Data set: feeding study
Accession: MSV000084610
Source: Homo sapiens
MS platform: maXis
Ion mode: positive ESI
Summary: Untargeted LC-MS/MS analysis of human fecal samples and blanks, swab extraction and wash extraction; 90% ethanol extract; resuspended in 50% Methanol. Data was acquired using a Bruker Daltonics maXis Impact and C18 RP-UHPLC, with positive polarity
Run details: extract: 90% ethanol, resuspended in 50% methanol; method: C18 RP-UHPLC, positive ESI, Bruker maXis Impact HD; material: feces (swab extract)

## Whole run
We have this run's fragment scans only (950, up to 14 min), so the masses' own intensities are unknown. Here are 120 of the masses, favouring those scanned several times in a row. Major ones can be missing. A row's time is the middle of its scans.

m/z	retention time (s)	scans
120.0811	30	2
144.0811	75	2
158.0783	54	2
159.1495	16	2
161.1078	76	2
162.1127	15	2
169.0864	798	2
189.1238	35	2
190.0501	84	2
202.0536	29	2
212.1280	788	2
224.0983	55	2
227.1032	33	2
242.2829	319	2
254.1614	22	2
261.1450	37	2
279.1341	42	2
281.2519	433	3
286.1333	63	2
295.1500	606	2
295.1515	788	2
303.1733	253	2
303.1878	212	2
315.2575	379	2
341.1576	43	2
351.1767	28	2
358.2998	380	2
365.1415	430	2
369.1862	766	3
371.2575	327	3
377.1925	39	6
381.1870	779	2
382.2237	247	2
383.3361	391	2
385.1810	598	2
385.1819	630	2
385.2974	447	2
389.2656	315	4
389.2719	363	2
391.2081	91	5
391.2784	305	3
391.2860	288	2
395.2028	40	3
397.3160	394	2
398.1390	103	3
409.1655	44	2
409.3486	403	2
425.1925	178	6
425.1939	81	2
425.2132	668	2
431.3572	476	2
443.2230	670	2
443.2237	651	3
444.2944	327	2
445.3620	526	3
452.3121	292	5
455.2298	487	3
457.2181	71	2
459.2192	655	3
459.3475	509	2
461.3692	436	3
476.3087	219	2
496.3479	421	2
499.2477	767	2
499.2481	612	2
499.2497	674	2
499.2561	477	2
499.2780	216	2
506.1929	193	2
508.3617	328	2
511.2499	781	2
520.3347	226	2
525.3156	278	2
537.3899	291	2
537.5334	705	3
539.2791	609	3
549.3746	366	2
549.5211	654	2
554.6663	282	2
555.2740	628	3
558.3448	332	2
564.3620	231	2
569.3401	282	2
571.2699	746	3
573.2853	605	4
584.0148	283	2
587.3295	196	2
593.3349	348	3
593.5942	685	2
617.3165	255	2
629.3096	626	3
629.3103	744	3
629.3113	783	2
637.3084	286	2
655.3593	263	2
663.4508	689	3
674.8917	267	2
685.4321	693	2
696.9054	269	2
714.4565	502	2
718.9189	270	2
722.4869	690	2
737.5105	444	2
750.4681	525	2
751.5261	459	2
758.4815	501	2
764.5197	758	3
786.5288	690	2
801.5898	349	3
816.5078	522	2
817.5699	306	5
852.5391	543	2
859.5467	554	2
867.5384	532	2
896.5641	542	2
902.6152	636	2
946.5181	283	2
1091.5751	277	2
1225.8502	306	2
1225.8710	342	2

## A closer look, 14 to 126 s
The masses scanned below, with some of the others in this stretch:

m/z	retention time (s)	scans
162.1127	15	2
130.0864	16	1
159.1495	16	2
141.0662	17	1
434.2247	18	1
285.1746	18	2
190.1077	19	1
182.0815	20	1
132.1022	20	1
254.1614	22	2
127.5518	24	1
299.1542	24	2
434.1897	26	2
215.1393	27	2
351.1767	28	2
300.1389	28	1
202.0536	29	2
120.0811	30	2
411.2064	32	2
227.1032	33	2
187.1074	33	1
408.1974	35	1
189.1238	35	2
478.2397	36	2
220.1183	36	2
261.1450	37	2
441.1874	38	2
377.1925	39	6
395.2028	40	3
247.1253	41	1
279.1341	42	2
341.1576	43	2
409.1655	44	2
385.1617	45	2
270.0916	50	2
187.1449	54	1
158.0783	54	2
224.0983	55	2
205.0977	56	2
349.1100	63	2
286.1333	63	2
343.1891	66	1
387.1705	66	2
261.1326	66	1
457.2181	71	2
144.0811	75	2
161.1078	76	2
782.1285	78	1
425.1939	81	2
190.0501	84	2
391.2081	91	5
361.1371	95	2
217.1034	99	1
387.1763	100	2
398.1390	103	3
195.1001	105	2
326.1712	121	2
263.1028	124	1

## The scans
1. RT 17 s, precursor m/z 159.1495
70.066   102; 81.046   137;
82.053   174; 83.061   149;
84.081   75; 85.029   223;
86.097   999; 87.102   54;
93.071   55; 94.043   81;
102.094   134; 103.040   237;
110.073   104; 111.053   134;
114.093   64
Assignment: Ion C8H19N2O+, likely [M+H]+ of C8H18N2O; structure open. (p = 0.88).
Annotated peaks: 70.066 = C4H8N+ (loss of C4H11NO); 83.061 = C4H7N2+; 84.081 = C5H10N+ (loss of C3H9NO); 86.097 = C5H12N+ (loss of C3H7NO); 114.093 = C6H12NO+ (loss of C2H7N)

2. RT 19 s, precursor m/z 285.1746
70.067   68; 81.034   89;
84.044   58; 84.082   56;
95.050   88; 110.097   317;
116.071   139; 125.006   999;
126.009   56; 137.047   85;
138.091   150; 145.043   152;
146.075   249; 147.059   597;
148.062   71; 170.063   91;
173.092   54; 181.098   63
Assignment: Tentatively CN=C(NC)NCCSCc1ccc(CN(C)C)o1 (C13H24N4OS, [M+H]+). (p = 0.69).
Possible structures for C13H24N4OS [M+H]+ (probability): 0.69 CN=C(NC)NCCSCc1ccc(CN(C)C)o1; 0.31 not listed
Annotated peaks: 70.067 = C4H8N+; 81.034 = C5H5O+; 84.044 = C4H6NO+; 84.082 = C5H10N+; 95.050 = C6H7O+ (loss of C7H18N4S); 110.097 = C7H12N+ (loss of C6H13N3OS); 125.006 = C6H5OS+ (loss of C7H20N4); 138.091 = C8H12NO+ (loss of C5H13N3S); 145.043 = C5H9N2OS+ (loss of C8H16N2); 146.075 = C5H12N3S+ (loss of C8H13NO); 147.059 = C5H11N2OS+ (loss of C8H14N2)

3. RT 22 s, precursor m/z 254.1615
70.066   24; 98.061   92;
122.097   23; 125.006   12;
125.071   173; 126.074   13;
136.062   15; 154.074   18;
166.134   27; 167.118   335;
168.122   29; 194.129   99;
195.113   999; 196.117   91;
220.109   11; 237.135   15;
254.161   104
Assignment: [M+H]+ of C11H19N5O2; a weak lead is Verpacamide A, NC(N)=NCCCC1NC(=O)C2CCCN2C1=O or something close to it. (p = 0.59). Class: Carboxylic acids and derivatives.
Annotated peaks: 98.061 = C5H8NO+ (loss of C6H12N4O); 125.071 = C6H9N2O+ (loss of C5H11N3O); 167.118 = C9H15N2O+ (loss of C2H5N3O); 194.129 = C10H16N3O+ (loss of CH4N2O); 195.113 = C10H15N2O2+ (loss of CH5N3); 254.161 = C11H20N5O2+ precursor

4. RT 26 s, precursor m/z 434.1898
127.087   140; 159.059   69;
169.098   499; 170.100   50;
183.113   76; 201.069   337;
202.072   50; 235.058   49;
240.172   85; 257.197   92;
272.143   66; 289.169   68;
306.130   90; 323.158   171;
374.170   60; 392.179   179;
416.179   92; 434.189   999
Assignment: Ion C17H32N5O4S2+, likely [M+H]+ of C17H31N5O4S2; structure open. (p = 0.84). Class: Carboxylic acids and derivatives.
Annotated peaks: 127.087 = C6H11N2O+; 159.059 = C6H11N2OS+; 169.098 = C8H13N2O2+; 183.113 = C9H15N2O2+; 240.172 = C12H22N3O2+ (loss of C5H10N2O2S2); 257.197 = C12H25N4O2+ (loss of C5H7NO2S2); 272.143 = C12H22N3O2S+ (loss of C5H10N2O2S); 323.158 = C12H27N4O2S2+ (loss of C5H5NO2); 374.170 = C15H28N5O2S2+ (loss of C2H4O2); 392.179 = C15H30N5O3S2+ (loss of C2H2O); 416.179 = C17H30N5O3S2+ (loss of H2O); 434.189 = C17H32N5O4S2+ precursor

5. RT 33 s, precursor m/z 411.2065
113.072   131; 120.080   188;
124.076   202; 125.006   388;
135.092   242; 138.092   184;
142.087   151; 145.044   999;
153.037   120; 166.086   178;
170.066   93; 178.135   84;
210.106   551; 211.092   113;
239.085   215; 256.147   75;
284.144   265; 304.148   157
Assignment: By mass alone: 113.072 C5H9N2O+. No confident formula. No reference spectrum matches.

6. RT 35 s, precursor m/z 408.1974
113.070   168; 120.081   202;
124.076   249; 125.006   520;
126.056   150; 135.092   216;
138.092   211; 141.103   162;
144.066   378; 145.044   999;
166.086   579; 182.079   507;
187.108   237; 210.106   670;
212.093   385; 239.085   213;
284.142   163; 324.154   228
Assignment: By mass alone: 144.066 C6H10NO3+. No confident formula. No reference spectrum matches.

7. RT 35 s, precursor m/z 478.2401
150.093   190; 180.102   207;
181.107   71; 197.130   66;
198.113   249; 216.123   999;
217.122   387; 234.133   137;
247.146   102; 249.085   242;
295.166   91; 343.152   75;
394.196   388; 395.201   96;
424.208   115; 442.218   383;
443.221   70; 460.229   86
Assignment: Ion C20H36N3O10+, likely [M+H]+ of C20H35N3O10; structure open. (p = 0.86).
Annotated peaks: 150.093 = C9H12NO+; 180.102 = C10H14NO2+; 197.130 = C10H17N2O2+; 198.113 = C10H16NO3+; 216.123 = C10H18NO4+; 217.122 = C14H17O2+; 234.133 = C10H20NO5+; 247.146 = C14H19N2O2+; 295.166 = C15H23N2O4+ (loss of C5H13NO6); 343.152 = C15H23N2O7+ (loss of C5H13NO3); 394.196 = C19H28N3O6+; 424.208 = C20H30N3O7+ (loss of 3 H2O); 442.218 = C20H32N3O8+ (loss of 2 H2O); 460.229 = C20H34N3O9+ (loss of H2O)

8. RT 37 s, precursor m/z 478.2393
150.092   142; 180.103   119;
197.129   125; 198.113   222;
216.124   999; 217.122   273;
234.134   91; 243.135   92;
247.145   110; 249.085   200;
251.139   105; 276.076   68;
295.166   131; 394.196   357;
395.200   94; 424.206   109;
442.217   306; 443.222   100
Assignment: Ion C20H36N3O10+, likely [M+H]+ of C20H35N3O10; structure open. (p = 0.85).
Annotated peaks: 150.092 = C9H12NO+; 180.103 = C10H14NO2+; 197.129 = C10H17N2O2+; 198.113 = C10H16NO3+; 216.124 = C10H18NO4+; 234.134 = C10H20NO5+; 243.135 = C11H19N2O4+; 247.145 = C14H19N2O2+; 251.139 = C13H19N2O3+; 295.166 = C15H23N2O4+ (loss of C5H13NO6); 394.196 = C19H28N3O6+; 442.217 = C20H32N3O8+ (loss of 2 H2O)

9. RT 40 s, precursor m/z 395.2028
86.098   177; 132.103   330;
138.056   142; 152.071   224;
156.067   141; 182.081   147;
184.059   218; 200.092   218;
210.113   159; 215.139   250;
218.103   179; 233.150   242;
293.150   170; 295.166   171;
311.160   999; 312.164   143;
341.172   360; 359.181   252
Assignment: Ion C16H31N2O9+, likely [M+H]+ of C16H30N2O9; structure open. (p = 0.86). Class: Carboxylic acids and derivatives.
Annotated peaks: 86.098 = C5H12N+; 132.103 = C6H14NO2+; 138.056 = C7H8NO2+; 152.071 = C8H10NO2+; 156.067 = C7H10NO3+; 182.081 = C9H12NO3+; 200.092 = C9H14NO4+ (loss of C7H17NO5); 210.113 = C11H16NO3+; 215.139 = C10H19N2O3+ (loss of C6H12O6); 218.103 = C9H16NO5+ (loss of C7H15NO4); 233.150 = C10H21N2O4+ (loss of C6H10O5); 293.150 = C15H21N2O4+; 295.166 = C15H23N2O4+; 311.160 = C15H23N2O5+; 341.172 = C16H25N2O6+ (loss of 3 H2O); 359.181 = C16H27N2O7+ (loss of 2 H2O)

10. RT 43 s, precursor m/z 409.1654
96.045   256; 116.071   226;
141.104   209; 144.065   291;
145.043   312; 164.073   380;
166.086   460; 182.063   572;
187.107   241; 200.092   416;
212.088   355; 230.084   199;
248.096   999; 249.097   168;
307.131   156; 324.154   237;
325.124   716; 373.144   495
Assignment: Mass differences fit 2 H2O to 373.144. By mass alone: 141.104 C7H13N2O+, 116.071 C5H10NO2+. Ranked ion formulas (unconfirmed): C16H29N2O8S+ 0.14. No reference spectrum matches.

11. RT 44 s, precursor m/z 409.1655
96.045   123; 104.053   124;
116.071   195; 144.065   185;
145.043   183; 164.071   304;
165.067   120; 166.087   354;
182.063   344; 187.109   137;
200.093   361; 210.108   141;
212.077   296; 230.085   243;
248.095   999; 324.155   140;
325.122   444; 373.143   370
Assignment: Mass differences fit 2 H2O to 373.143. By mass alone: 116.071 C5H10NO2+. Ranked ion formulas (unconfirmed): C16H29N2O8S+ 0.39. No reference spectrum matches.

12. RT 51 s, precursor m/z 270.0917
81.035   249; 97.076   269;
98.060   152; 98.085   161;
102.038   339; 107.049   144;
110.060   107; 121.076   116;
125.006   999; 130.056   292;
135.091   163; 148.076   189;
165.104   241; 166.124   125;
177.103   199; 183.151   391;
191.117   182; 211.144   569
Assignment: Ion formula probably C11H16N3O3S+. (p = 0.69).
Annotated peaks: 81.035 = C5H5O+ (loss of C6H11N3O2S); 97.076 = C5H9N2+ (loss of C6H7NO3S); 98.060 = C5H8NO+ (loss of C6H8N2O2S); 102.038 = C4H8NS+ (loss of C7H8N2O3); 107.049 = C7H7O+ (loss of C4H9N3O2S); 110.060 = C6H8NO+ (loss of C5H8N2O2S); 121.076 = C7H9N2+ (loss of C4H7NO3S); 125.006 = C6H5OS+ (loss of C5H11N3O2); 135.091 = C8H11N2+ (loss of C3H5NO3S); 148.076 = C9H10NO+ (loss of C2H6N2O2S); 165.104 = C9H13N2O+ (loss of C2H3NO2S); 166.124 = C10H16NO+ (loss of CN2O2S); 177.103 = C10H13N2O+ (loss of CH3NO2S); 191.117 = C11H15N2O+ (loss of HNO2S)

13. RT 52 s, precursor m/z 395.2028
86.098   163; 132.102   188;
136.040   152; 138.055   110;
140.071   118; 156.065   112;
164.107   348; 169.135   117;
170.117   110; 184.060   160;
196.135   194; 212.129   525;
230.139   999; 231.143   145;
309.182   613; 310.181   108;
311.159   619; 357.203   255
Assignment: Ion C16H31N2O9+, likely [M+H]+ of C16H30N2O9; structure open. This scan alone may not settle the call. (p = 0.79).
Annotated peaks: 86.098 = C5H12N+; 132.102 = C6H14NO2+; 136.040 = C7H6NO2+; 138.055 = C7H8NO2+; 140.071 = C7H10NO2+; 156.065 = C7H10NO3+; 164.107 = C10H14NO+; 169.135 = C9H17N2O+; 170.117 = C9H16NO2+; 184.060 = C8H10NO4+; 196.135 = C11H18NO2+ (loss of C5H13NO7); 212.129 = C11H18NO3+ (loss of C5H13NO6); 230.139 = C11H20NO4+ (loss of C5H11NO5); 311.159 = C15H23N2O5+

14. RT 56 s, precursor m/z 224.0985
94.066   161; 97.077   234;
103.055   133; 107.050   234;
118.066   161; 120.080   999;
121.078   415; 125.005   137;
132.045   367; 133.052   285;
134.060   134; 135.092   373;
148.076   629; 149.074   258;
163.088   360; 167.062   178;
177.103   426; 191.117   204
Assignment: By mass alone: 97.077 C5H9N2+. No confident formula. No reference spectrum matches.

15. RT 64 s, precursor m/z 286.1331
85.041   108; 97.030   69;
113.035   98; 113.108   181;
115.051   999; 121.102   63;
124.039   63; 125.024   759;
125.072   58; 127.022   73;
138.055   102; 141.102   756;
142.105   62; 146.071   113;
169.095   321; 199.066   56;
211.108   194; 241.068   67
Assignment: By mass alone: 121.102 C9H13+, 113.108 C6H13N2+, 97.030 C5H5O2+. Ranked ion formulas (unconfirmed): C11H20N5O2S+ 0.17. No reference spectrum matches.

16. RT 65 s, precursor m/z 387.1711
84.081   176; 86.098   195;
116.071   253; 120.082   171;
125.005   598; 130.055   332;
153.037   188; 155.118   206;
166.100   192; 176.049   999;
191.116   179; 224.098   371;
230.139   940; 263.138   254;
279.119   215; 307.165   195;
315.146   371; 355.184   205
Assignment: By mass alone: 120.082 C8H10N+, 116.071 C5H10NO2+, 86.098 C5H12N+, 84.081 C5H10N+. Commonly read as 120.082 (phenylalanine immonium), 86.098 (leucine or isoleucine immonium), 84.081 (lysine or pipecolate immonium), though other structures fit. No confident formula. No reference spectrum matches.

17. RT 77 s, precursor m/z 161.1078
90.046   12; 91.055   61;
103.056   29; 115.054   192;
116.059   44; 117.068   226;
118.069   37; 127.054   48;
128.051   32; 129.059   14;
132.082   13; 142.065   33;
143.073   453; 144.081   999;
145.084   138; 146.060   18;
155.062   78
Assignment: Likely Tryptamine, NCCc1c[nH]c2ccccc12 (C10H12N2, [M+H]+). (p = 0.83). Class: Indoles and derivatives.
Possible structures for C10H12N2 [M+H]+ (probability): 0.83 Tryptamine, NCCc1c[nH]c2ccccc12; 0.17 not listed
Annotated peaks: 91.055 = C7H7+ (loss of C3H6N2); 115.054 = C9H7+ (loss of CH6N2); 144.081 = C10H10N+ (loss of NH3)

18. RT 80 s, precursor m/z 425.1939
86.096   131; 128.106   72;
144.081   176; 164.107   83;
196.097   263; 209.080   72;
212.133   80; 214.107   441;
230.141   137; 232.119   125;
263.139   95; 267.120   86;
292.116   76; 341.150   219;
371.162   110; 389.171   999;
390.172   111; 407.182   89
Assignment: Ion formula probably C20H29N2O8+. (p = 0.52).
Possible structures for C20H28N2O8 [M+H]+ (probability): 0.09 O=C(O)C(Cc1ccccc1)NC(=O)C1CCCN1CC1(O)OC(CO)C(O)C1O (in silico); 0.04 O=C(O)C(Cc1ccccc1)NC(=O)C1CCCN1CC(=O)C(O)C(O)C(O)CO (in silico); 0.87 not listed
Annotated peaks: 86.096 = C5H12N+; 144.081 = C10H10N+; 164.107 = C10H14NO+; 196.097 = C10H14NO3+; 214.107 = C10H16NO4+; 230.141 = C11H20NO4+ (loss of C9H9NO4); 232.119 = C10H18NO5+ (loss of C10H11NO3); 263.139 = C14H19N2O3+ (loss of C6H10O5); 267.120 = C9H19N2O7+ (loss of C11H10O); 341.150 = C19H21N2O4+; 371.162 = C20H23N2O5+ (loss of 3 H2O); 389.171 = C20H25N2O6+ (loss of 2 H2O); 407.182 = C20H27N2O7+ (loss of H2O)

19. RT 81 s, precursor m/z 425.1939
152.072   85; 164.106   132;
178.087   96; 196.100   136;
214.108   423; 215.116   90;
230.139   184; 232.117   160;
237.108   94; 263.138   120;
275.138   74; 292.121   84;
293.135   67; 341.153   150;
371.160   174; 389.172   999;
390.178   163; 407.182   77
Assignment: Ion formula probably C20H29N2O8+. (p = 0.52).
Possible structures for C20H28N2O8 [M+H]+ (probability): 0.09 O=C(O)C(Cc1ccccc1)NC(=O)C1CCCN1CC1(O)OC(CO)C(O)C1O (in silico); 0.04 O=C(O)C(Cc1ccccc1)NC(=O)C1CCCN1CC(=O)C(O)C(O)C(O)CO (in silico); 0.87 not listed
Annotated peaks: 152.072 = C8H10NO2+; 164.106 = C10H14NO+; 178.087 = C10H12NO2+; 214.108 = C10H16NO4+; 230.139 = C11H20NO4+ (loss of C9H9NO4); 232.117 = C10H18NO5+ (loss of C10H11NO3); 237.108 = C8H17N2O6+ (loss of C12H12O2); 263.138 = C14H19N2O3+ (loss of C6H10O5); 275.138 = C15H19N2O3+ (loss of C5H10O5); 293.135 = C11H21N2O7+ (loss of C9H8O); 341.153 = C19H21N2O4+; 371.160 = C20H23N2O5+ (loss of 3 H2O); 389.172 = C20H25N2O6+ (loss of 2 H2O); 407.182 = C20H27N2O7+ (loss of H2O)

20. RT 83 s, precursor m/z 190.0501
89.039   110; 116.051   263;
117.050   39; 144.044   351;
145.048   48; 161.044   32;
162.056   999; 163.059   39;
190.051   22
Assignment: Likely Kynurenic acid, O=C(O)c1cc(=O)c2ccccc2[nH]1 (C10H7NO3, [M+H]+). (p = 0.79). Class: Quinolines and derivatives.
Possible structures for C10H7NO3 [M+H]+ (probability): 0.79 Kynurenic acid, O=C(O)c1cc(=O)c2ccccc2[nH]1; 0.05 8-hydroxy-2-quinolinecarboxylic acid, O=C(O)c1ccc2cccc(O)c2n1; 0.16 not listed
Annotated peaks: 89.039 = C7H5+ (loss of C3H3NO3); 116.051 = C8H6N+ (loss of C2H2O3); 144.044 = C9H6NO+ (loss of CH2O2); 162.056 = C9H8NO2+ (loss of CO); 190.051 = C10H8NO3+ precursor

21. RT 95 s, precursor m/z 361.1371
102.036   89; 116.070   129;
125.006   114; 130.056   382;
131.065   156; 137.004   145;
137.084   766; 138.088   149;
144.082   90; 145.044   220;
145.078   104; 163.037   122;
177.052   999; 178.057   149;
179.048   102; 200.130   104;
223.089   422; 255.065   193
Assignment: By mass alone: 144.082 C10H10N+, 116.070 C5H10NO2+. No confident formula. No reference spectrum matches.

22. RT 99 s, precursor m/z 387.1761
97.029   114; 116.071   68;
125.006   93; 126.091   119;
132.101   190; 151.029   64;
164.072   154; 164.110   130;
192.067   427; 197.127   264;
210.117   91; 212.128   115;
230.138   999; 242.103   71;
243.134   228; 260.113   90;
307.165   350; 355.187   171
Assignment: By mass alone: 116.071 C5H10NO2+. No confident formula. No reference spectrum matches.

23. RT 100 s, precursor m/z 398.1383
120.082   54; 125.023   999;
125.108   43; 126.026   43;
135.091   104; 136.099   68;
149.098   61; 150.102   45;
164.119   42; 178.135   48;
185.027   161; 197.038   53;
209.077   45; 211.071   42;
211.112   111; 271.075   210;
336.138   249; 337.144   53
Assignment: By mass alone: 149.098 C10H13O+. Ranked ion formulas (unconfirmed): C17H24N3O6S+ 0.28. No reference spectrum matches.

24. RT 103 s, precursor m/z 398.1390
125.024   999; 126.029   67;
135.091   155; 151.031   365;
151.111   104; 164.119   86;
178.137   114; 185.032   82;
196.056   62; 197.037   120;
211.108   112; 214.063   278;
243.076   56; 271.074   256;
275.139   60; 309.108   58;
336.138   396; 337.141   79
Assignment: Ranked ion formulas (unconfirmed): C17H24N3O6S+ 0.25. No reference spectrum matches.

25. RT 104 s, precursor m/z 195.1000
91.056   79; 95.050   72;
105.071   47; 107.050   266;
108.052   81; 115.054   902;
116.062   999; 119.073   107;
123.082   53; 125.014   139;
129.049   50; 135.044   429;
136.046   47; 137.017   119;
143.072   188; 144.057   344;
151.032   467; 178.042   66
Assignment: Ion formula probably C11H15O3+. The call may need more than this one scan. (p = 0.58).
Annotated peaks: 91.056 = C7H7+ (loss of C4H8O3); 95.050 = C6H7O+ (loss of C5H8O2); 105.071 = C8H9+ (loss of C3H6O3); 107.050 = C7H7O+ (loss of C4H8O2); 115.054 = C9H7+; 135.044 = C8H7O2+ (loss of C3H8O)

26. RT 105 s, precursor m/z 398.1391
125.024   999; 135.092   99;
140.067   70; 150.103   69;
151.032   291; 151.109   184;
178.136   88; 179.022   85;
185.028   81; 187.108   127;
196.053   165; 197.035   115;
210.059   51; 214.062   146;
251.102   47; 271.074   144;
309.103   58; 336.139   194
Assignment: Ranked ion formulas (unconfirmed): C17H24N3O6S+ 0.22. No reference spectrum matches.

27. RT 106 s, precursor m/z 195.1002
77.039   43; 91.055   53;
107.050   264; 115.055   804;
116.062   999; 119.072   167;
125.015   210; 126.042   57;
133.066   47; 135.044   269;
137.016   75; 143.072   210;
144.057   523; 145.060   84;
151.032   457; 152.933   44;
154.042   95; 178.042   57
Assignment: By mass alone: 91.055 C7H7+. Ranked ion formulas (unconfirmed): C11H15O3+ 0.20. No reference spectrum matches.

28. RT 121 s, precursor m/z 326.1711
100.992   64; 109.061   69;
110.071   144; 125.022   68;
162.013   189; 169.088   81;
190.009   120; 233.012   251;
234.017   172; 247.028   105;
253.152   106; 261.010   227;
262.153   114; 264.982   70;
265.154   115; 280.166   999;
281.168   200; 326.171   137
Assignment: Ion C15H24N3O5+, likely [M+H]+ of C15H23N3O5; structure open. (p = 0.76). Class: Carboxylic acids and derivatives. This scan alone may not settle the call.
Possible structures for C15H23N3O5 [M+H]+ (probability): 0.14 O=C(O)CCCCCCCC(=O)NC(Cc1cnc[nH]1)C(=O)O (in silico); 0.86 not listed
Annotated peaks: 109.061 = C2H9N2O3+; 110.071 = C5H8N3+; 169.088 = C9H13O3+ (loss of C6H11N3O2); 265.154 = C14H21N2O3+ (loss of CH3NO2); 280.166 = C14H22N3O3+ (loss of CH2O2); 326.171 = C15H24N3O5+ precursor

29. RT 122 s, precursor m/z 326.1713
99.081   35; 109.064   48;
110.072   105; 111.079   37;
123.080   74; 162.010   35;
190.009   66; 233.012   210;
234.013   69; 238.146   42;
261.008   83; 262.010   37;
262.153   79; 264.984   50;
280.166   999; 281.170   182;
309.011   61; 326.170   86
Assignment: Ion formula probably C15H24N3O5+. (p = 0.66).
Possible structures for C15H23N3O5 [M+H]+ (probability): 0.20 O=C(O)CCCCCCCC(=O)NC(Cc1cnc[nH]1)C(=O)O (in silico); 0.80 not listed
Annotated peaks: 109.064 = C7H9O+; 110.072 = C5H8N3+; 238.146 = C13H20NO3+ (loss of C2H4N2O2); 280.166 = C14H22N3O3+ (loss of CH2O2); 326.170 = C15H24N3O5+ precursor

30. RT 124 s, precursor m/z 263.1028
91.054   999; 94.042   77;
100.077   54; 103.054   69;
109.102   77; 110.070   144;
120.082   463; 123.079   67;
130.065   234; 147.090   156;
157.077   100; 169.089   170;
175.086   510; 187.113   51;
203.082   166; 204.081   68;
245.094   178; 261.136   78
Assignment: [M+H]+ of C13H14N2O4; a weak lead is O=C(O)CC1NC(=O)C(Cc2ccccc2)NC1=O or something close to it. (p = 0.68). Class: Carboxylic acids and derivatives.
Annotated peaks: 91.054 = C7H7+ (loss of C6H8N2O4); 100.077 = C5H10NO+ (loss of C8H5NO3); 103.054 = C8H7+ (loss of C5H8N2O4); 120.082 = C8H10N+ (loss of C5H5NO4); 130.065 = C9H8N+ (loss of C4H7NO4); 157.077 = C10H9N2+ (loss of C3H6O4); 175.086 = C10H11N2O+ (loss of C3H4O3); 203.082 = C11H11N2O2+ (loss of C2H4O2); 245.094 = C13H13N2O3+ (loss of H2O)

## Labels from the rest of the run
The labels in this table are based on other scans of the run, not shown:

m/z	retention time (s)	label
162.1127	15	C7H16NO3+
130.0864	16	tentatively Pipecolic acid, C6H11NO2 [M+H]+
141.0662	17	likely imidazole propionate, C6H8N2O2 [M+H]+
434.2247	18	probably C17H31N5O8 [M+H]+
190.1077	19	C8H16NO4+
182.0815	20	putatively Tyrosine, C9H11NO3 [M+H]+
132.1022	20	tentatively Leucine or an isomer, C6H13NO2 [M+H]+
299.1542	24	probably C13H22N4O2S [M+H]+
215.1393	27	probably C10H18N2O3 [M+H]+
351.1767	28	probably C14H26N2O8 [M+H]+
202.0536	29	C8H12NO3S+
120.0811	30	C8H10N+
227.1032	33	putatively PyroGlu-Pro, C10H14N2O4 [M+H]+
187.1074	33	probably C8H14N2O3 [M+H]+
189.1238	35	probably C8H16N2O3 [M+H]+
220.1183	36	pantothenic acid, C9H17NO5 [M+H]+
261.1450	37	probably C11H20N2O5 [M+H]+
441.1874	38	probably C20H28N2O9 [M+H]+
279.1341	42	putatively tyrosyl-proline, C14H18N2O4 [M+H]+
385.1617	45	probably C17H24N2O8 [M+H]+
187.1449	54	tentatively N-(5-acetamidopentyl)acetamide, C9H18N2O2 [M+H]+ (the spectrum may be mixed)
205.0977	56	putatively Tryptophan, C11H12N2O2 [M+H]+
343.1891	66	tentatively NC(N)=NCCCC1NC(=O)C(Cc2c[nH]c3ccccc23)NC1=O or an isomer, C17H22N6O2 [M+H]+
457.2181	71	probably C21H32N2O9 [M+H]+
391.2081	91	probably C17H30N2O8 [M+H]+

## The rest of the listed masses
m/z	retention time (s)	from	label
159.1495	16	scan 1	probably C8H18N2O [M+H]+
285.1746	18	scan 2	tentatively CN=C(NC)NCCSCc1ccc(CN(C)C)o1, C13H24N4OS [M+H]+
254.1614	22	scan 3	tentatively Verpacamide A or an isomer, C11H19N5O2 [M+H]+
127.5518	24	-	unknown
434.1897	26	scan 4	probably C17H31N5O4S2 [M+H]+
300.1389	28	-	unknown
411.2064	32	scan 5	unknown
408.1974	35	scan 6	unknown
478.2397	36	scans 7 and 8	probably C20H35N3O10 [M+H]+
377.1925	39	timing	probably [M+H-H2O]+ of the molecule that gives 395.2028 (C16H30N2O9)
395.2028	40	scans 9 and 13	probably C16H30N2O9 [M+H]+
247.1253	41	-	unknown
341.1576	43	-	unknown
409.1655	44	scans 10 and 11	unknown
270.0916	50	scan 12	tentatively C11H16N3O3S+
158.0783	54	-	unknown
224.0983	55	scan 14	unknown
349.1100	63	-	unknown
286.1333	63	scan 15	unknown
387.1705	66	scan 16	unknown
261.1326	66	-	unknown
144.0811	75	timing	probably [M+H-NH3]+ of the molecule that gives 161.1078 (likely Tryptamine)
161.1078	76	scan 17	likely Tryptamine, C10H12N2 [M+H]+
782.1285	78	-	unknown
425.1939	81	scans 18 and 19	tentatively C20H29N2O8+
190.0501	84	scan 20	likely Kynurenic acid, C10H7NO3 [M+H]+
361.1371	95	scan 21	unknown
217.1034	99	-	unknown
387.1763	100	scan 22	unknown
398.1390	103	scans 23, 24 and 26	unknown
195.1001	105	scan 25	tentatively C11H15O3+
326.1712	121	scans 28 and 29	probably C15H23N3O5 [M+H]+
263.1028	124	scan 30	tentatively O=C(O)CC1NC(=O)C(Cc2ccccc2)NC1=O or an isomer, C13H14N2O4 [M+H]+

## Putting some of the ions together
- At 40 s, 2 masses probably come from one molecule, C16H30N2O9: 395.2028 [M+H]+ and 377.1925 [M+H-H2O]+.
- At 76 s, 2 masses probably come from one molecule, likely Tryptamine (C10H12N2): 161.1078 [M+H]+ and 144.0811 [M+H-NH3]+.